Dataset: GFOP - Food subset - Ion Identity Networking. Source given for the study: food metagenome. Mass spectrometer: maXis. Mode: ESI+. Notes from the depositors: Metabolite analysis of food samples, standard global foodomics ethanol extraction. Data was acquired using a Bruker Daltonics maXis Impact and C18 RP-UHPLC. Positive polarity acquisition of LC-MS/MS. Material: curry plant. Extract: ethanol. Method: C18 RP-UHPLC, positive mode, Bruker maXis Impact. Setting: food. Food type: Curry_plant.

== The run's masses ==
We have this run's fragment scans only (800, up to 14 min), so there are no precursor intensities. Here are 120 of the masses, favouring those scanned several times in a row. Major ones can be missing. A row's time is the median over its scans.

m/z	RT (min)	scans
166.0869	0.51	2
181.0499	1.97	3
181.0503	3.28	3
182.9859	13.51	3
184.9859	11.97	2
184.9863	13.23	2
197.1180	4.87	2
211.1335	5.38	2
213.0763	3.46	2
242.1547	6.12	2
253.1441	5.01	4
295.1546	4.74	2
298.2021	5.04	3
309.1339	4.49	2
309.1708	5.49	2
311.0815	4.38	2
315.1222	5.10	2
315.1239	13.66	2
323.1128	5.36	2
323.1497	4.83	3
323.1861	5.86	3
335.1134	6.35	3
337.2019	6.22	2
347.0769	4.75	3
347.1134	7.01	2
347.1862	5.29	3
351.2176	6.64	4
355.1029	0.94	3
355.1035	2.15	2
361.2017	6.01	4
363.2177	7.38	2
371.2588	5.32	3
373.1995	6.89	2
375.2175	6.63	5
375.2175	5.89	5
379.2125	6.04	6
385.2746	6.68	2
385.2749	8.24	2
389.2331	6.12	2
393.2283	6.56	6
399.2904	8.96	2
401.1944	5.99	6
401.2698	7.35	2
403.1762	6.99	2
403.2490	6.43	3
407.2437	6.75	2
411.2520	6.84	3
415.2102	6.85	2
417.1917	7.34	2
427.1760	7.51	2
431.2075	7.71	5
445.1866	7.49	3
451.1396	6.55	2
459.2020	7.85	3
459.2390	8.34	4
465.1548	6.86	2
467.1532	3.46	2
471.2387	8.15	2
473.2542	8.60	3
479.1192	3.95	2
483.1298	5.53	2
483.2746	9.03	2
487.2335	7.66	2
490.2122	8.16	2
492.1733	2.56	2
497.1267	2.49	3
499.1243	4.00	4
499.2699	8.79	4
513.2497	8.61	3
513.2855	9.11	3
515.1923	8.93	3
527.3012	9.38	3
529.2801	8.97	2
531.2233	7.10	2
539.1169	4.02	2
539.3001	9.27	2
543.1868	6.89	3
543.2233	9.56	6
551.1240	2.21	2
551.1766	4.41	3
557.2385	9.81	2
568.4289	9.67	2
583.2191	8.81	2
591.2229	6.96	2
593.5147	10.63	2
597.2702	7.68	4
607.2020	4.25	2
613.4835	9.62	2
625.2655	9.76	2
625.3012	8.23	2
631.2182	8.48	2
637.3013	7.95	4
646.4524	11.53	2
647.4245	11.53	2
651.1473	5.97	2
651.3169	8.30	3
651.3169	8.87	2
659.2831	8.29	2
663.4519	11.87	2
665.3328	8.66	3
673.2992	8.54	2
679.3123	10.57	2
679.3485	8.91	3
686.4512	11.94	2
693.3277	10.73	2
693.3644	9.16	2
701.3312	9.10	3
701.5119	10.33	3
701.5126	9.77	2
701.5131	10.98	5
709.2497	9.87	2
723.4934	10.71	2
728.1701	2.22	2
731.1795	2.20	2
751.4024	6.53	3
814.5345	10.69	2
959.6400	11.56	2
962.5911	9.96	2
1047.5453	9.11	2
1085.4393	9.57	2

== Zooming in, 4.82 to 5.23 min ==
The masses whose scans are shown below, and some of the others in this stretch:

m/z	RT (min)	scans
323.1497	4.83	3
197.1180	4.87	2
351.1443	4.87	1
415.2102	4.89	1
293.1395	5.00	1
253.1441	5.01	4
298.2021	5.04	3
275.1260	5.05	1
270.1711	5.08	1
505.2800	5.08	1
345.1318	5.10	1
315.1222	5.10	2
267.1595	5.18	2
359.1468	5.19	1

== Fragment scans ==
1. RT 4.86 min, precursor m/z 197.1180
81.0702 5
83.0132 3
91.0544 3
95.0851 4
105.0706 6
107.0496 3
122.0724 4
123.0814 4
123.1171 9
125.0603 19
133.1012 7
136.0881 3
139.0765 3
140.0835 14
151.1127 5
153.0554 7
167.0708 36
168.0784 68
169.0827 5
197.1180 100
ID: Ion formula C11H17O3+; adduct and structure open. Estimated probability 0.92.
Peak formulas, by exact mass:
  81.0702 C6H9+
  83.0132 C4H3O2+
  91.0544 C7H7+
  95.0851 C7H11+
  105.0706 C8H9+
  107.0496 C7H7O+
  123.0814 C8H11O+
  123.1171 C9H15+
  125.0603 C7H9O2+
  133.1012 C10H13+
  139.0765 C8H11O2+
  151.1127 C10H15O+
  153.0554 C8H9O3+
  168.0784 C9H12O3+•
  197.1180 C11H17O3+ precursor

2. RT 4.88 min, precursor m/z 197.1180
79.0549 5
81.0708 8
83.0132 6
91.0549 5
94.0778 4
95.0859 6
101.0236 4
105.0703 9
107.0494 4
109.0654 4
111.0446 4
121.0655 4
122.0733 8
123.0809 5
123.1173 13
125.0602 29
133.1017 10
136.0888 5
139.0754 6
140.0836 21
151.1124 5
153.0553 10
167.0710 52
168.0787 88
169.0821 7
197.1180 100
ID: Ion formula C11H17O3+; adduct and structure open. Estimated probability 0.92.
Peak formulas, by exact mass:
  79.0549 C6H7+
  81.0708 C6H9+
  83.0132 C4H3O2+
  91.0549 C7H7+
  95.0859 C7H11+
  101.0236 C4H5O3+
  105.0703 C8H9+
  107.0494 C7H7O+
  109.0654 C7H9O+
  111.0446 C6H7O2+
  121.0655 C8H9O+
  123.0809 C8H11O+
  123.1173 C9H15+
  125.0602 C7H9O2+
  133.1017 C10H13+
  139.0754 C8H11O2+
  151.1124 C10H15O+
  153.0553 C8H9O3+
  168.0787 C9H12O3+•
  197.1180 C11H17O3+ precursor

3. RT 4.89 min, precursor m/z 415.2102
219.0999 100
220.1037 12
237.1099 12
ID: Ion formula C22H32NaO6+; adduct and structure open. Estimated probability 0.98. Class: Pyrans.
Peak formulas, by exact mass:
  219.0999 C11H16NaO3+
  237.1099 C11H18NaO4+

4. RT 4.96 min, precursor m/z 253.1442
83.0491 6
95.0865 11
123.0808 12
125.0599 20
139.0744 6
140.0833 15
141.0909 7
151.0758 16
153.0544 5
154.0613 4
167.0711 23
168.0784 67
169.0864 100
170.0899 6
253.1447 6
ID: Ion C14H21O4+, likely [M+H]+ of C14H20O4; structure open. Estimated probability 0.99. Class: Pyrans.
Peak formulas, by exact mass:
  83.0491 C5H7O+
  95.0865 C7H11+
  123.0808 C8H11O+
  125.0599 C7H9O2+
  141.0909 C8H13O2+
  151.0758 C9H11O2+
  153.0544 C8H9O3+
  168.0784 C9H12O3+•
  169.0864 C9H13O3+
  253.1447 C14H21O4+ precursor

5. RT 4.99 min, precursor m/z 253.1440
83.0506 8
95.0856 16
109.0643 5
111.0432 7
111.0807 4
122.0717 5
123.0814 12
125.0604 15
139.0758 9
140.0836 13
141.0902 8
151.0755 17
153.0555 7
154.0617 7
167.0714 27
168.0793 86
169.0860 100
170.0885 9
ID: Ion C14H21O4+, likely [M+H]+ of C14H20O4; structure open. Estimated probability 0.99. Class: Pyrans.
Peak formulas, by exact mass:
  95.0856 C7H11+
  109.0643 C7H9O+
  111.0807 C7H11O+
  123.0814 C8H11O+
  125.0604 C7H9O2+
  139.0758 C8H11O2+
  151.0755 C9H11O2+
  153.0555 C8H9O3+
  168.0793 C9H12O3+•
  169.0860 C9H13O3+

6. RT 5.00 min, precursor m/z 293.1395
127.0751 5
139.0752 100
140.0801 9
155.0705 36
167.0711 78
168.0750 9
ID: Ion formula probably C16H21O5+. Estimated probability 0.75.
Peak formulas, by exact mass:
  127.0751 C7H11O2+
  139.0752 C8H11O2+
Structure candidates for C16H20O5 [M+H]+, most likely first:
  CC(=O)OC(C1CCC(=O)O1)C1C2C=CC=CC(O2)C1C: 0.12
  other: 0.88

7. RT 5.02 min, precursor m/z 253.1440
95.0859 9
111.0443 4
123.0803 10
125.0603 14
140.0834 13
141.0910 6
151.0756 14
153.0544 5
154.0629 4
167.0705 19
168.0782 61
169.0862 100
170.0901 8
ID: Ion C14H21O4+, likely [M+H]+ of C14H20O4; structure open. Estimated probability 0.99. Class: Pyrans.
Peak formulas, by exact mass:
  95.0859 C7H11+
  111.0443 C6H7O2+
  123.0803 C8H11O+
  125.0603 C7H9O2+
  141.0910 C8H13O2+
  151.0756 C9H11O2+
  153.0544 C8H9O3+
  168.0782 C9H12O3+•
  169.0862 C9H13O3+

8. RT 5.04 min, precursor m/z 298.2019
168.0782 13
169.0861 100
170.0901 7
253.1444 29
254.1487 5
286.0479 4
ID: Ion formula probably C16H28NO4+. Estimated probability 0.71.
Peak formulas, by exact mass:
  168.0782 C9H12O3+•
  169.0861 C9H13O3+
  253.1444 C14H21O4+

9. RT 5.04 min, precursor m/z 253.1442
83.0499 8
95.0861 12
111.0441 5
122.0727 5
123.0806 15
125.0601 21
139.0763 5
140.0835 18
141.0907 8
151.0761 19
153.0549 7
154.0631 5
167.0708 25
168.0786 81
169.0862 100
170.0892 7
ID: Ion C14H21O4+, likely [M+H]+ of C14H20O4; structure open. Estimated probability 0.99. Class: Pyrans.
Peak formulas, by exact mass:
  83.0499 C5H7O+
  95.0861 C7H11+
  111.0441 C6H7O2+
  123.0806 C8H11O+
  125.0601 C7H9O2+
  139.0763 C8H11O2+
  141.0907 C8H13O2+
  151.0761 C9H11O2+
  153.0549 C8H9O3+
  168.0786 C9H12O3+•
  169.0862 C9H13O3+

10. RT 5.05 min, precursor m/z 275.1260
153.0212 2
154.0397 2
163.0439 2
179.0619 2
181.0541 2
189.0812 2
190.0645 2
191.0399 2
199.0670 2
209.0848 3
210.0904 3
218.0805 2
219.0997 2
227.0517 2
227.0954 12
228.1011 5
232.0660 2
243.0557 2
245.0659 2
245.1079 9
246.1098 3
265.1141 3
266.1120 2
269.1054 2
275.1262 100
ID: Elutes with scan 4, and together they fit one molecule, C14H20O4, as [M+H]+ there and [M+Na]+ here. That would make the ion C14H20NaO4+.

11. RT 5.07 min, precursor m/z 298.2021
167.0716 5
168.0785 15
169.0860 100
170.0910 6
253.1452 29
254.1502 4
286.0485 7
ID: Ion formula probably C16H28NO4+. Estimated probability 0.71.
Peak formulas, by exact mass:
  168.0785 C9H12O3+•
  169.0860 C9H13O3+
  253.1452 C14H21O4+

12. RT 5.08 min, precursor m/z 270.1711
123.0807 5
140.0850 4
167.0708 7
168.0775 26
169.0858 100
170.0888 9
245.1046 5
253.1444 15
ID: Comes out with scan 4, and together they fit one molecule, C14H20O4, as [M+H]+ there and [M+NH4]+ here. That would make the ion C14H24NO4+.
Peak formulas, by exact mass:
  123.0807 C8H11O+
  168.0775 C9H12O3+•
  169.0858 C9H13O3+
  253.1444 C14H21O4+

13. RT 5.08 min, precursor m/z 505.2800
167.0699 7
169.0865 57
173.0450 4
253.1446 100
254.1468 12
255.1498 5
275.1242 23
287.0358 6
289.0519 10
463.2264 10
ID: Elutes with scan 4, and the two masses fit one molecule, C14H20O4, as [M+H]+ there and [2M+H]+ here. The ion is then C28H41O8+.
Peak formulas, by exact mass:
  169.0865 C9H13O3+
  173.0450 C7H9O5+
  253.1446 C14H21O4+

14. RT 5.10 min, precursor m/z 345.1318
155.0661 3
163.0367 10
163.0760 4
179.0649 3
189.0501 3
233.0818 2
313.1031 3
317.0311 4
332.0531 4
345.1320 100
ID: Ion formula probably C17H22NaO6+.

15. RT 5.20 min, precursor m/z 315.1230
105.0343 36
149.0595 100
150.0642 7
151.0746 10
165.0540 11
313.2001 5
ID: Likely Diethylene glycol dibenzoate, O=C(OCCOCCOC(=O)c1ccccc1)c1ccccc1 or a close isomer (C18H18O5, [M+H]+). Estimated probability 0.88.
Peak formulas, by exact mass:
  105.0343 C7H5O+
  149.0595 C9H9O2+
  165.0540 C9H9O3+
Structure candidates for C18H18O5 [M+H]+, most likely first:
  Diethylene glycol dibenzoate, O=C(OCCOCCOC(=O)c1ccccc1)c1ccccc1: 0.42
  other: 0.58

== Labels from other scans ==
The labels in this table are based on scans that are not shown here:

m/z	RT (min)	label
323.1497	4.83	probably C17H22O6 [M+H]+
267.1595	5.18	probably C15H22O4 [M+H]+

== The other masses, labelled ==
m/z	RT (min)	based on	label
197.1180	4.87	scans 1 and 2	C11H17O3+
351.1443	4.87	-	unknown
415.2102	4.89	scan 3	C22H32NaO6+
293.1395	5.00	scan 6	tentatively C16H21O5+
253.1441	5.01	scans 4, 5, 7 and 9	probably C14H20O4 [M+H]+
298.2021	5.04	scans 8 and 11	tentatively C16H28NO4+
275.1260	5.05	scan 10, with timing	probably [M+Na]+ of the molecule that gives 253.1441 (C14H20O4)
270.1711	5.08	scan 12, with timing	probably [M+NH4]+ of the molecule that gives 253.1441 (C14H20O4)
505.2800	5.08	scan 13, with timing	probably [2M+H]+ of the molecule that gives 253.1441 (C14H20O4)
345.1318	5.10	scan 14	tentatively C17H22NaO6+
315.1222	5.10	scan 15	likely Diethylene glycol dibenzoate or an isomer, C18H18O5 [M+H]+, usually a lab contaminant
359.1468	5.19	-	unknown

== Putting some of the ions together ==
- At 5.01 min, 4 masses probably come from one molecule, C14H20O4: 253.1441 [M+H]+, 275.1260 [M+Na]+, 270.1711 [M+NH4]+ and 505.2800 [2M+H]+.